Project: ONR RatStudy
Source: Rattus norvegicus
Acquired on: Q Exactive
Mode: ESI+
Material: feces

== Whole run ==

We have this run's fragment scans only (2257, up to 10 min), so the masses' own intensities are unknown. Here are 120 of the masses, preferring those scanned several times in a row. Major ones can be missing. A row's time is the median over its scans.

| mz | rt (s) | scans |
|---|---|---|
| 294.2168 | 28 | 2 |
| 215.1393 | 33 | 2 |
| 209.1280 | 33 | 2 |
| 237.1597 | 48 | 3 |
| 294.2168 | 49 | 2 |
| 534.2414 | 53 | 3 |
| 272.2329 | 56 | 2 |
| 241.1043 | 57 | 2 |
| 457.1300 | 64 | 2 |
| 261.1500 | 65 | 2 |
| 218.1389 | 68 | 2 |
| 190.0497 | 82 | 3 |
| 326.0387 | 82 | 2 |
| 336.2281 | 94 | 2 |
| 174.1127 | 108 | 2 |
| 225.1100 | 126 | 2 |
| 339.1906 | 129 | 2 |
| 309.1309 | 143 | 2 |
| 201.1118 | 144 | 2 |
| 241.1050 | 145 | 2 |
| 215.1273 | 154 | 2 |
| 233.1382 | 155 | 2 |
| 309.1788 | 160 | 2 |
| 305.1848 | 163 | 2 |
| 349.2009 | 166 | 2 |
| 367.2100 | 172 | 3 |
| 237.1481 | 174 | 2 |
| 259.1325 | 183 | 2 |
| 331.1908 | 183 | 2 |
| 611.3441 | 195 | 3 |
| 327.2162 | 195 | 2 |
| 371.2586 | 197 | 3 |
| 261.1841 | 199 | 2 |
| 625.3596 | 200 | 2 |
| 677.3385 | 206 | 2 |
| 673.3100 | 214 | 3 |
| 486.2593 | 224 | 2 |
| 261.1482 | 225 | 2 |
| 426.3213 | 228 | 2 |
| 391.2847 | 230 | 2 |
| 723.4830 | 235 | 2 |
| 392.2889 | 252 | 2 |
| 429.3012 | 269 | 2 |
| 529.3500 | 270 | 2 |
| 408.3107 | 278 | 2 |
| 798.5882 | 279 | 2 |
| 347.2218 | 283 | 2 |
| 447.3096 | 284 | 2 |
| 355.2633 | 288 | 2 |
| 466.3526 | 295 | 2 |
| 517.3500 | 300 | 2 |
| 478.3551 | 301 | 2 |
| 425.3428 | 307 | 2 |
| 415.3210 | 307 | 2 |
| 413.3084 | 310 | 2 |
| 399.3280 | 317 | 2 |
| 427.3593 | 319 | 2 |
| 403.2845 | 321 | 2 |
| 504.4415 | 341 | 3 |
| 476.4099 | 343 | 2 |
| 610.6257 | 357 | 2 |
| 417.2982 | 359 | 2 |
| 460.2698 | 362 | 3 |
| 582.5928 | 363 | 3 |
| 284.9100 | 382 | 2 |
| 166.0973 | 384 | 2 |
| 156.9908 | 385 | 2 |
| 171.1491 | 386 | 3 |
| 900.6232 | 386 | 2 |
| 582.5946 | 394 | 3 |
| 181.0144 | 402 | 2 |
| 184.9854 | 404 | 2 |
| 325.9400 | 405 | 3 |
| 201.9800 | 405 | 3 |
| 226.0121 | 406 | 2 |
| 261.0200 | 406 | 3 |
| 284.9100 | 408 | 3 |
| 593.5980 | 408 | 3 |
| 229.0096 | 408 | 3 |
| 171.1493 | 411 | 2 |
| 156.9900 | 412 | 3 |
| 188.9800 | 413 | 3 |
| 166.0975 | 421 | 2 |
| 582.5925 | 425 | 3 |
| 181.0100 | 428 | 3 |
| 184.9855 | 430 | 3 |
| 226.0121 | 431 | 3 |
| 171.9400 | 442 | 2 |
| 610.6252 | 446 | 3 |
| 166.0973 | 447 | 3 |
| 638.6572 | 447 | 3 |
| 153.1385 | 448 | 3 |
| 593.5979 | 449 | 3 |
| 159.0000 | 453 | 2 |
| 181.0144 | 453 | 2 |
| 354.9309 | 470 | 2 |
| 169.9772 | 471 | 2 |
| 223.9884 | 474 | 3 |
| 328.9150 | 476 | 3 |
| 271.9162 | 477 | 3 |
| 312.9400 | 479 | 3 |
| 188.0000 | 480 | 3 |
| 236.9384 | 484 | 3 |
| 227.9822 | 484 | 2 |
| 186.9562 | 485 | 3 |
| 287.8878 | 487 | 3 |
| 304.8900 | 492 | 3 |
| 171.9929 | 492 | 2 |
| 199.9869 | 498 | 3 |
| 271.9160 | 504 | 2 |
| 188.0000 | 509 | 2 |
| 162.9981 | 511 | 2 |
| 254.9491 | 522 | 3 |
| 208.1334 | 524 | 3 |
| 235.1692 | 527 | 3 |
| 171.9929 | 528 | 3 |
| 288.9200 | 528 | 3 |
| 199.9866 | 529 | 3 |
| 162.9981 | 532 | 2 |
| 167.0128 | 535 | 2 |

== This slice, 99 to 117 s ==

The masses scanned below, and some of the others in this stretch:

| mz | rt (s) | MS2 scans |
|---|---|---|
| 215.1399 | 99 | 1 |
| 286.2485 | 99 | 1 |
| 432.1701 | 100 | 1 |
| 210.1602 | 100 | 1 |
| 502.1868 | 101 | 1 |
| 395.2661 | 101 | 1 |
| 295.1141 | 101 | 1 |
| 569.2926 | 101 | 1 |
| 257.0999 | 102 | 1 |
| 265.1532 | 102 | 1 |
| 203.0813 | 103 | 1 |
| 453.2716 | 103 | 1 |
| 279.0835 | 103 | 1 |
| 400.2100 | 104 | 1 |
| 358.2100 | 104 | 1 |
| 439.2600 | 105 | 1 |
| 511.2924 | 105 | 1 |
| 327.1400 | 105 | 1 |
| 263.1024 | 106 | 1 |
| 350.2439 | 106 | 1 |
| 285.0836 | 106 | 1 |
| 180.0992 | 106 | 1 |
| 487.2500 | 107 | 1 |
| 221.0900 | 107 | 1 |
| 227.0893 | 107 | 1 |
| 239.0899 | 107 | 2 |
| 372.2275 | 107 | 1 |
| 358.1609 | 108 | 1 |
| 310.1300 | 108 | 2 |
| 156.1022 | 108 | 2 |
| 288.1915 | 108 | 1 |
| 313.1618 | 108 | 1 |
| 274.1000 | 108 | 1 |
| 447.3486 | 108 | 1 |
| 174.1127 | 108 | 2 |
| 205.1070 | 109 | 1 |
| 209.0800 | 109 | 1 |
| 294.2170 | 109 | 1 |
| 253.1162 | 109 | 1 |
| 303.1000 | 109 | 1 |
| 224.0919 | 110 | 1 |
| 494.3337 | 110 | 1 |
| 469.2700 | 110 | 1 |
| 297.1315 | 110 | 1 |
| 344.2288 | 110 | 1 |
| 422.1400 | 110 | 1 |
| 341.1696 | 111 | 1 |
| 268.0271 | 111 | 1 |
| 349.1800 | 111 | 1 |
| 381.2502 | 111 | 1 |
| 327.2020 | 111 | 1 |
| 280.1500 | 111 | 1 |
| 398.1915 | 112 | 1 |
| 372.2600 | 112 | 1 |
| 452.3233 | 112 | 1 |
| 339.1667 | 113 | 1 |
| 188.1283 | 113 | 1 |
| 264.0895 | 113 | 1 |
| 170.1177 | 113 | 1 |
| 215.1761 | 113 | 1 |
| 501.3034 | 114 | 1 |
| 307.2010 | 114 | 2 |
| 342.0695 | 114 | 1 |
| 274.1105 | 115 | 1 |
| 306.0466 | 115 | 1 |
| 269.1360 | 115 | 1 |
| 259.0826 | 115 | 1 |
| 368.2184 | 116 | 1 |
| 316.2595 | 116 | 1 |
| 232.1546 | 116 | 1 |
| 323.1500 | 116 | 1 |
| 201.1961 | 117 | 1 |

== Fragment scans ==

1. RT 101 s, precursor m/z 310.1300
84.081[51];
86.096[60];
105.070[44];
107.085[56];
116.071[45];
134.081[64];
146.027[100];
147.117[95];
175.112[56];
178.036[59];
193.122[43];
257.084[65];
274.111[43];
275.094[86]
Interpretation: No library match. Formula candidates: C12H24NO6S+ 0.13. Mass differences fit H2O + NH3 to 275.094. Fragments with one fitting formula: 147.117 C11H15+, 134.081 C5H12NO3+, 116.071 C5H10NO2+, 107.085 C8H11+, 105.070 C8H9+, 86.096 C5H12N+, 84.081 C5H10N+.

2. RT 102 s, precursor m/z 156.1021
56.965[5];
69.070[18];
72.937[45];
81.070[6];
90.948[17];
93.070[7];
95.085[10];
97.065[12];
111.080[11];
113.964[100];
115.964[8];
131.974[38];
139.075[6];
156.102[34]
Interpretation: The ion is C8H14NO2+. Some main peaks are unassigned, so the spectrum may be mixed.

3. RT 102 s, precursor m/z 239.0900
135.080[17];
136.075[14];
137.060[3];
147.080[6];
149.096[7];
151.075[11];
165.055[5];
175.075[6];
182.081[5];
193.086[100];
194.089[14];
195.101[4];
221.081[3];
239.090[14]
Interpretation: C12H15O5+; most likely C12H14O5 as [M+H]+. No structure assigned. This scan alone may not settle the call. Estimated probability 0.75.
Fragment ions: 135.080: C9H11O+ (C3H4O4 lost) | 147.080: C10H11O+ (C2H4O4 lost) | 149.096: C10H13O+ (C2H2O4 lost) | 151.075: C9H11O2+ (C3H4O3 lost) | 165.055: C9H9O3+ (C3H6O2 lost) | 175.075: C11H11O2+ (CH2O2 + H2O lost) | 193.086: C11H13O3+ (CH2O2 lost) | 239.090: precursor

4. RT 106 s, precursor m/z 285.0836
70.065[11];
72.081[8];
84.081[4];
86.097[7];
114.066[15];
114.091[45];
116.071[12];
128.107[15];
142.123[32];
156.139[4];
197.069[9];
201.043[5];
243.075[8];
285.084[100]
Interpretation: The ion is C13H14N2NaO4+. Another ion of the same compound would help confirm this.

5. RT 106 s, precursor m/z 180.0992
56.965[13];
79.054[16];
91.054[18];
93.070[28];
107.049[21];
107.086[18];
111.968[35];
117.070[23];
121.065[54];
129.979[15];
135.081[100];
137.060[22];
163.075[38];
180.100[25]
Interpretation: The ion is C8H15NNaO2+. Another ion of the same compound would help confirm this.

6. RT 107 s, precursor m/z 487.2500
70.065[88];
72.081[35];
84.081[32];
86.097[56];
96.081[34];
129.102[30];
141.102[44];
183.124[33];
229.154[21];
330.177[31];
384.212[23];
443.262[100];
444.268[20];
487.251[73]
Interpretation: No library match. Formula candidates: C19H39N2O12+ 0.11. Mass differences fit CO2 to 443.262. Fragments with one fitting formula: 96.081 C6H10N+, 86.097 C5H12N+, 84.081 C5H10N+, 72.081 C4H10N+, 70.065 C4H8N+.

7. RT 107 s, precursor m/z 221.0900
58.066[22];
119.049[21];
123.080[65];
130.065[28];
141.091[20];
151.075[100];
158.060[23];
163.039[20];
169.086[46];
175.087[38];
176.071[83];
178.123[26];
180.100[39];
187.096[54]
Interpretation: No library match. No confident formula. Fragments with one fitting formula: 58.066 C3H8N+.

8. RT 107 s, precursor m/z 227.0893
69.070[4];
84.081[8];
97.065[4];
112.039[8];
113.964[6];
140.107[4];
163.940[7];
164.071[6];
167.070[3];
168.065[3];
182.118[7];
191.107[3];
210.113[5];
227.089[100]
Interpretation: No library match. No confident formula. Fragments with one fitting formula: 84.081 C5H10N+, 69.070 C5H9+.

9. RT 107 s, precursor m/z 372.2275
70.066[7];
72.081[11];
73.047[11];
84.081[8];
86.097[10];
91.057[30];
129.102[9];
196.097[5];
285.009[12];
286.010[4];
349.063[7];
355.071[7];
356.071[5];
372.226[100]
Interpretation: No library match. No confident formula. Fragments with one fitting formula: 86.097 C5H12N+, 84.081 C5H10N+, 72.081 C4H10N+, 70.066 C4H8N+.

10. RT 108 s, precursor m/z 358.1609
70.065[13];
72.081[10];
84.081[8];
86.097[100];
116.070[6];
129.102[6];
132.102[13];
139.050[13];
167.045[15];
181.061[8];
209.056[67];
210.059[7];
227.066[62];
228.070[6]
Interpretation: C15H24N3O7+; most likely C15H23N3O7 as [M+H]+. No structure assigned. Estimated probability 0.72.
Fragment ions: 70.065: C4H8N+ | 72.081: C4H10N+ | 84.081: C5H10N+ | 86.097: C5H12N+ | 116.070: C5H10NO2+ | 129.102: C6H13N2O+ | 132.102: C6H14NO2+ | 139.050: C6H7N2O2+ | 167.045: C7H7N2O3+ (C8H17NO4 lost) | 181.061: C8H9N2O3+ (C7H15NO4 lost) | 209.056: C9H9N2O4+ (C6H15NO3 lost) | 227.066: C9H11N2O5+ (C6H13NO2 lost)

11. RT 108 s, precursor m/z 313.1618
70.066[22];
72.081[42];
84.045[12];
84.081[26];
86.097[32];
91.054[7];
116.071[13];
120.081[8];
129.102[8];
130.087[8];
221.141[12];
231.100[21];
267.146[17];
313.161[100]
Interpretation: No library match. No confident formula. Fragments with one fitting formula: 130.087 C6H12NO2+, 120.081 C8H10N+, 116.071 C5H10NO2+, 91.054 C7H7+, 86.097 C5H12N+, 84.081 C5H10N+, 84.045 C4H6NO+, 72.081 C4H10N+, 70.066 C4H8N+.

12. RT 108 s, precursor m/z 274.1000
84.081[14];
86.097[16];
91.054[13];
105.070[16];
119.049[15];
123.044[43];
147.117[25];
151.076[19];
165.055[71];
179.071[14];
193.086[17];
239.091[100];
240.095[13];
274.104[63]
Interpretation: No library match. No confident formula. Fragments with one fitting formula: 147.117 C11H15+, 105.070 C8H9+, 91.054 C7H7+, 84.081 C5H10N+.

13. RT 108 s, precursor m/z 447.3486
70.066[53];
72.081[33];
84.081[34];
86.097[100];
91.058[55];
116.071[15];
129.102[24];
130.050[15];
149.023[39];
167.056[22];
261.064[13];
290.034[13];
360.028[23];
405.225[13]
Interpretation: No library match. No confident formula. Fragments with one fitting formula: 130.050 C5H8NO3+, 116.071 C5H10NO2+, 86.097 C5H12N+, 84.081 C5H10N+, 72.081 C4H10N+, 70.066 C4H8N+.

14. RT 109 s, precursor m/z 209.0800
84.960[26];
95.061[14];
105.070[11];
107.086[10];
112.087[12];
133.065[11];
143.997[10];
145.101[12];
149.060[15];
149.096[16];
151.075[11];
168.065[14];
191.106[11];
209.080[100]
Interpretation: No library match. No confident formula. Mass differences fit C2H4O2 to 149.060. Fragments with one fitting formula: 107.086 C8H11+, 105.070 C8H9+.

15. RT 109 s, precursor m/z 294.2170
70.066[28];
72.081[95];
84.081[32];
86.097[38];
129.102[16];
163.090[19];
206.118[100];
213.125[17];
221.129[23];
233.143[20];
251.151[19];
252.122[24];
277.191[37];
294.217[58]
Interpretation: Best ion formula, uncertain: C16H28N3O2+. Estimated probability 0.66.
Possible structures for C16H27N3O2 [M+H]+ (probability): Cc1ccc(OCC(=O)NCCCNCCCCN)cc1 (in silico) 9% | Cc1ccccc1OCC(=O)NCCCNCCCCN (in silico) 5% | none of these 86%
Fragment ions: 70.066: C4H8N+ | 72.081: C4H10N+ | 84.081: C5H10N+ | 86.097: C5H12N+ | 129.102: C6H13N2O+ (C10H15NO lost) | 206.118: C12H16NO2+ (C4H12N2 lost) | 221.129: C12H17N2O2+ (C4H11N lost) | 277.191: C16H25N2O2+ (NH3 lost) | 294.217: precursor

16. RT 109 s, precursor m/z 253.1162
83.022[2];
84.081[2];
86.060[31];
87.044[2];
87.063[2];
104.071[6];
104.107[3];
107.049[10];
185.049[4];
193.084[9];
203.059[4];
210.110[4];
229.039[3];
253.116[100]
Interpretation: Best ion formula, uncertain: C10H18N2NaO4+. Estimated probability 0.55.
Fragment ions: 84.081: C5H10N+ (C5H8NNaO4 lost) | 86.060: C4H8NO+ (C6H10NNaO3 lost) | 87.044: C4H7O2+ (C6H11N2NaO2 lost) | 104.071: C4H10NO2+ (C6H8NNaO2 lost) | 104.107: C5H14NO+ (C5H4NNaO3 lost) | 107.049: C7H7O+ | 193.084: C9H14NaO3+ (CH4N2O lost) | 210.110: C9H17NNaO3+ (HNCO lost) | 253.116: precursor

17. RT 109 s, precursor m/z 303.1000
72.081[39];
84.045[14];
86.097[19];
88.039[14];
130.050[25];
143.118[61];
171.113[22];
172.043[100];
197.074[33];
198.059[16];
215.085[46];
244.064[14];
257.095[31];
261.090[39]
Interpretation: C12H19N2O5S+; most likely C12H18N2O5S as [M+H]+. No structure assigned. Estimated probability 0.80.
Fragment ions: 72.081: C4H10N+ | 84.045: C4H6NO+ | 86.097: C5H12N+ | 88.039: C3H6NO2+ | 130.050: C5H8NO3+ (C7H11NO2S lost) | 143.118: C7H15N2O+ (C5H4O4S lost) | 171.113: C8H15N2O2+ (C4H4O3S lost) | 172.043: C7H10NO2S+ (C5H9NO3 lost) | 197.074: C9H13N2OS+ (C3H6O4 lost) | 198.059: C9H12NO2S+ (C3H7NO3 lost) | 215.085: C9H15N2O2S+ (C3H4O3 lost) | 244.064: C10H14NO4S+ (C2H5NO lost) | 257.095: C11H17N2O3S+ (CH2O2 lost) | 261.090: C10H17N2O4S+ (C2H2O lost)

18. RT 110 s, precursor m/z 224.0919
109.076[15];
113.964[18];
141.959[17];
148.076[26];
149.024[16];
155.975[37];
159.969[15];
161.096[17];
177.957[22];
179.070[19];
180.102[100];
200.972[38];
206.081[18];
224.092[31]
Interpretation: The ion is C11H14NO4+. This scan alone may not settle the call.

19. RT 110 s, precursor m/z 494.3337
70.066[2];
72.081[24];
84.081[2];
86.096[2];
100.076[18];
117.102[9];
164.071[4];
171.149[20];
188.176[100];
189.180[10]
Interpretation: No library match. No confident formula. Fragments with one fitting formula: 117.102 C5H13N2O+, 72.081 C4H10N+.

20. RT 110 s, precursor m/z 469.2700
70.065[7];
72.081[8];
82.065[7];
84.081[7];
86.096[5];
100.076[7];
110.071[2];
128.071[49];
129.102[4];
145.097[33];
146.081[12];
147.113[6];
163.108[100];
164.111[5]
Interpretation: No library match. Formula candidates: C27H37N2O5+ 0.35. Fragments with one fitting formula: 147.113 C6H15N2O2+, 146.081 C6H12NO3+, 84.081 C5H10N+, 82.065 C5H8N+, 72.081 C4H10N+, 70.065 C4H8N+.

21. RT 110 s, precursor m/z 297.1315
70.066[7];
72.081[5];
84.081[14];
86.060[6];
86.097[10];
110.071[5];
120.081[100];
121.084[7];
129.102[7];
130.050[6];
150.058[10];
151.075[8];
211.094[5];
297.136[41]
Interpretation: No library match. No confident formula. Fragments with one fitting formula: 130.050 C5H8NO3+, 120.081 C8H10N+, 86.097 C5H12N+, 86.060 C4H8NO+, 84.081 C5H10N+, 72.081 C4H10N+, 70.066 C4H8N+.

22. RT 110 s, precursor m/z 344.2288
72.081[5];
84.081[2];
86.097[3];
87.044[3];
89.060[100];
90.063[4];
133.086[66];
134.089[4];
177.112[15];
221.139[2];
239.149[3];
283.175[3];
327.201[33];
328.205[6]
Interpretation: [M+NH4]+ of C14H30O8; best candidate, uncertain: heptaethylene glycol, OCCOCCOCCOCCOCCOCCOCCO. Estimated probability 0.70.
Possible structures for C14H30O8 [M+NH4]+ (probability): heptaethylene glycol, OCCOCCOCCOCCOCCOCCOCCO 70% | none of these 30%
Fragment ions: 89.060: C4H9O2+ | 133.086: C6H13O3+ | 177.112: C8H17O4+ | 327.201: C14H31O8+ (NH3 lost)

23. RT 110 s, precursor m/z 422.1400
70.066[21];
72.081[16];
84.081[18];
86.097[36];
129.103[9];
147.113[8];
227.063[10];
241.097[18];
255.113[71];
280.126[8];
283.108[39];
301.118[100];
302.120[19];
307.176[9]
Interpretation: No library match. Formula candidates: C19H24N3O6S+ 0.10. Fragments with one fitting formula: 86.097 C5H12N+, 84.081 C5H10N+, 72.081 C4H10N+, 70.066 C4H8N+.

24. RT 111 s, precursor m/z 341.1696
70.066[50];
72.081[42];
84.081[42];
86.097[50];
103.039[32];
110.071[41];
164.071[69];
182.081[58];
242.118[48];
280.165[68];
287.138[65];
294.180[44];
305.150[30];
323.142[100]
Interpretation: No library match. No confident formula. Mass differences fit 2 H2O to 305.150, 3 H2O to 287.138. Fragments with one fitting formula: 103.039 C4H7O3+, 86.097 C5H12N+, 84.081 C5H10N+, 72.081 C4H10N+, 70.066 C4H8N+.

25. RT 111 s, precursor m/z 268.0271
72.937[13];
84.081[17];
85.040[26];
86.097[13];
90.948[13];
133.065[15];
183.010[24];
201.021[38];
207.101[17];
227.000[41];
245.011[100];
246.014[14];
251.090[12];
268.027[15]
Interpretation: Probably not a sample metabolite as such: iron adduct ion, FeC10H14NO4+. This scan alone may not settle the call. Estimated probability 0.85.

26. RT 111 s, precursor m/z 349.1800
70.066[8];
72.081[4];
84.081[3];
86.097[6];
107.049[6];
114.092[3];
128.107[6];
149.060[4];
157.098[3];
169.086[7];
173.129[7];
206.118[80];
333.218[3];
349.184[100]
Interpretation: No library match. Formula candidates: C15H29N2O5S+ 0.08. Fragments with one fitting formula: 86.097 C5H12N+, 70.066 C4H8N+.

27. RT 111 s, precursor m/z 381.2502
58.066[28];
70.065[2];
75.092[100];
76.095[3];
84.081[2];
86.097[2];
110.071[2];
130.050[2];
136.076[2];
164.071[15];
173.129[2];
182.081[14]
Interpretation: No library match. Formula candidates: C19H33N4O4+ 0.45. Fragments with one fitting formula: 75.092 C3H11N2+, 58.066 C3H8N+.

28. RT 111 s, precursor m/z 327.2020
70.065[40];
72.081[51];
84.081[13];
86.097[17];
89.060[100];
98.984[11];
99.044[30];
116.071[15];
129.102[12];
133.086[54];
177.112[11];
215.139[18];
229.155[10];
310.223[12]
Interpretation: Appears at about the same time as scan 22, and the two masses fit one molecule, C14H30O8, as [M+NH4]+ there and [M+H]+ here. From this scan alone: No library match. Formula candidates: C15H27N4O4+ 0.17. Fragments with one fitting formula: 116.071 C5H10NO2+, 89.060 C4H9O2+, 86.097 C5H12N+, 84.081 C5H10N+, 72.081 C4H10N+, 70.065 C4H8N+.

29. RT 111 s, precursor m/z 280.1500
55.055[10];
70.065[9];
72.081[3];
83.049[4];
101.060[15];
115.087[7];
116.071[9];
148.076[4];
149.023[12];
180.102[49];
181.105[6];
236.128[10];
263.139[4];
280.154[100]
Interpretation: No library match. No confident formula. Fragments with one fitting formula: 116.071 C5H10NO2+, 115.087 C5H11N2O+, 72.081 C4H10N+, 70.065 C4H8N+, 55.055 C4H7+.

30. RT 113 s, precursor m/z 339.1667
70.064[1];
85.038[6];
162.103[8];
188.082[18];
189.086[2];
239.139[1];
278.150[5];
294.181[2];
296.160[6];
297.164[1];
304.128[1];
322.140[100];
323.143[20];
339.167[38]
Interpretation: C15H23N4O5+; most likely C15H22N4O5 as [M+H]+. No structure assigned. Estimated probability 0.71.
Possible structures for C15H22N4O5 [M+H]+ (probability): Cc1cc2nc(NC(N)=O)n(CC(O)C(O)C(O)CO)c2cc1C (in silico) 14% | none of these 86%
Fragment ions: 162.103: C9H12N3+ (C6H11NO5 lost) | 188.082: C10H10N3O+ (C5H13NO4 lost) | 278.150: C14H20N3O3+ (CH3NO2 lost) | 296.160: C14H22N3O4+ (HNCO lost) | 322.140: C15H20N3O5+ (NH3 lost) | 339.167: precursor

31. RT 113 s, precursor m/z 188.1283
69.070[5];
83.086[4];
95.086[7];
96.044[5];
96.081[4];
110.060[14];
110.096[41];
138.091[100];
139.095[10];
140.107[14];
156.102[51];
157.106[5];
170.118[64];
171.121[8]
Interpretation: C9H18NO3+; most likely C9H17NO3 as [M+H]+. No structure assigned. Estimated probability 0.99.
Fragment ions: 69.070: C5H9+ (C4H9NO3 lost) | 83.086: C6H11+ (C3H7NO3 lost) | 95.086: C7H11+ (C2H7NO3 lost) | 96.044: C5H6NO+ | 96.081: C6H10N+ (C3H8O3 lost) | 110.060: C6H8NO+ | 110.096: C7H12N+ (C2H6O3 lost) | 138.091: C8H12NO+ | 140.107: C8H14NO+ (CH4O2 lost) | 156.102: C8H14NO2+ (CH4O lost) | 170.118: C9H16NO2+ (H2O lost)

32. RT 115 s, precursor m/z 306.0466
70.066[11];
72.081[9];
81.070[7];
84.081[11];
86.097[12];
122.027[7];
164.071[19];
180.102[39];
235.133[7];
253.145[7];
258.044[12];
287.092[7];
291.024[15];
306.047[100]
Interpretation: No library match. Formula candidates: C11H16NO5S2+ 0.29. Mass differences fit CH4S to 258.044. Fragments with one fitting formula: 86.097 C5H12N+, 84.081 C5H10N+, 81.070 C6H9+, 72.081 C4H10N+, 70.066 C4H8N+.

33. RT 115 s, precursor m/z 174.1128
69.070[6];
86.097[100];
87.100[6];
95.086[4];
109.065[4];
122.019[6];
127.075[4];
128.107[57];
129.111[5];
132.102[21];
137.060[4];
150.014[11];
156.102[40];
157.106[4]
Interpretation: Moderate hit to N-acetyl-l-leucine, CC(C)CC(NC(C)=O)C(=O)O; C8H15NO3 as [M+H]+. The formula is firmer than the structure.
Fragment ions: 86.097: C5H12N+ (C3H4O3 lost) | 128.107: C7H14NO+ (CH2O2 lost) | 132.102: C6H14NO2+ (C2H2O lost) | 156.102: C8H14NO2+ (H2O lost)

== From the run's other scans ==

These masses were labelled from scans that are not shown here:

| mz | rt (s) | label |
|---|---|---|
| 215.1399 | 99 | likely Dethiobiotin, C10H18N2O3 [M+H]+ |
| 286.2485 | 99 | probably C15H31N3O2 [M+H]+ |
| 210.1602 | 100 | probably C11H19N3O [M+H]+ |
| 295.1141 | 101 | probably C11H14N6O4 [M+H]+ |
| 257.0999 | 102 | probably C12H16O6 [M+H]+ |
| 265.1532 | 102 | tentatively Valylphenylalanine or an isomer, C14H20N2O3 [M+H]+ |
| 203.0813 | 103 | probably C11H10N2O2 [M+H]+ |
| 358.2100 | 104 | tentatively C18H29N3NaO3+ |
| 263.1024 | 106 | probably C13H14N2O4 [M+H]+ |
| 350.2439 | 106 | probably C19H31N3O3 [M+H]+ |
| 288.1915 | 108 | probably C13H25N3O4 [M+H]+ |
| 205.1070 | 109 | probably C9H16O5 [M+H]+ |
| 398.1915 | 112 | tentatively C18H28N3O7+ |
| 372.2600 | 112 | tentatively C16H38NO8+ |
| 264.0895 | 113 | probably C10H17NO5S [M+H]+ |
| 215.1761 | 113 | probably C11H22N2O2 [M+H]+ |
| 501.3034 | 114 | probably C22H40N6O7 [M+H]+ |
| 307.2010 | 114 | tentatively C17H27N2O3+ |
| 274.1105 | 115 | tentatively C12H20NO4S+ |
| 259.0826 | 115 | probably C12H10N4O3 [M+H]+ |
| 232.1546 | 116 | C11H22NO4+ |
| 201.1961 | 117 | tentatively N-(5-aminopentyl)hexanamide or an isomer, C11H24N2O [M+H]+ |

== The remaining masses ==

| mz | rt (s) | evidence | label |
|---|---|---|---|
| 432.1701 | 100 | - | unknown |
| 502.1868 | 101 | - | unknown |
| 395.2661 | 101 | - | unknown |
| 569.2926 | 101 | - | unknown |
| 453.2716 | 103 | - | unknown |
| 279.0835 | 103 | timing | probably [M+Na]+ of the molecule that gives 257.0999 (C12H16O6) |
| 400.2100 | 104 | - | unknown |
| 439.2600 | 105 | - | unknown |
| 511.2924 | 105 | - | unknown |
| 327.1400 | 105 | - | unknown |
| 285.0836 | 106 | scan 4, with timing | probably [M+Na]+ of the molecule that gives 263.1024 (C13H14N2O4) |
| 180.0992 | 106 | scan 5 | probably C8H15NNaO2+ |
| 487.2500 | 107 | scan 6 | unknown |
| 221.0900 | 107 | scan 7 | unknown |
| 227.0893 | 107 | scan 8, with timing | probably [M+Na]+ of the molecule that gives 205.1070 (C9H16O5) |
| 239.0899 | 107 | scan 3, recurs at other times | probably C12H14O5 [M+H]+ (perhaps background, or a peak's tail) |
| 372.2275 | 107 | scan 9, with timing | probably [M+Na]+ of the molecule that gives 350.2439 (C19H31N3O3) |
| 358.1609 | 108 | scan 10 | probably C15H23N3O7 [M+H]+ |
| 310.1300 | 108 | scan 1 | unknown |
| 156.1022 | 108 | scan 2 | probably C8H14NO2+ (the spectrum may be mixed) |
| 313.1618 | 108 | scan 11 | unknown |
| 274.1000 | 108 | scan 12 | unknown |
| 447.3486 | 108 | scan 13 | unknown |
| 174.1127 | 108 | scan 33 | tentatively N-acetyl-l-leucine or an isomer, C8H15NO3 [M+H]+ |
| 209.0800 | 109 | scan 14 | unknown |
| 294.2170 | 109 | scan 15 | tentatively C16H28N3O2+ |
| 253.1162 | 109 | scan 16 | tentatively C10H18N2NaO4+ |
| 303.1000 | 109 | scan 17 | probably C12H18N2O5S [M+H]+ |
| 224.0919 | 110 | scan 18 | probably C11H14NO4+ |
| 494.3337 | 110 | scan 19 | unknown |
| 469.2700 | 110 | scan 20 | unknown |
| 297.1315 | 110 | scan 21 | unknown |
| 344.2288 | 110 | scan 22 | tentatively heptaethylene glycol, C14H30O8 [M+NH4]+, usually a lab contaminant |
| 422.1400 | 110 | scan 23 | unknown |
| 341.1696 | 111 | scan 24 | unknown |
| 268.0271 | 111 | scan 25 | probably an iron adduct ion |
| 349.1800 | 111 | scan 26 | unknown |
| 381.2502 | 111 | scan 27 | unknown |
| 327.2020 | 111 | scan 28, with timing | probably [M+H]+ of the molecule that gives 344.2288 (tentatively heptaethylene glycol), usually a lab contaminant |
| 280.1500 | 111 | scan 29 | unknown |
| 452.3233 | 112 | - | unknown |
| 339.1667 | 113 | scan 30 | probably C15H22N4O5 [M+H]+ |
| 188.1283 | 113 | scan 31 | probably C9H17NO3 [M+H]+ |
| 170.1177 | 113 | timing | probably [M+H-H2O]+ of the molecule that gives 188.1283 (C9H17NO3) |
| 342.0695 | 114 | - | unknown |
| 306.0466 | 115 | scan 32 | unknown |
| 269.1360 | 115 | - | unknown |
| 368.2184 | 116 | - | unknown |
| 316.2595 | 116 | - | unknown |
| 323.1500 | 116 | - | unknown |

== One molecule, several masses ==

- At 102 s, 2 masses probably come from one molecule, C12H16O6: 257.0999 [M+H]+ and 279.0835 [M+Na]+.
- At 106 s, 2 masses probably come from one molecule, C13H14N2O4: 263.1024 [M+H]+ and 285.0836 [M+Na]+.
- At 106 s, 2 masses probably come from one molecule, C19H31N3O3: 350.2439 [M+H]+ and 372.2275 [M+Na]+.
- At 109 s, 2 masses probably come from one molecule, C9H16O5: 205.1070 [M+H]+ and 227.0893 [M+Na]+.
- At 110 s, 2 masses probably come from one molecule, tentatively heptaethylene glycol (C14H30O8), usually a lab contaminant: 344.2288 [M+NH4]+ and 327.2020 [M+H]+.
- At 113 s, 2 masses probably come from one molecule, C9H17NO3: 188.1283 [M+H]+ and 170.1177 [M+H-H2O]+.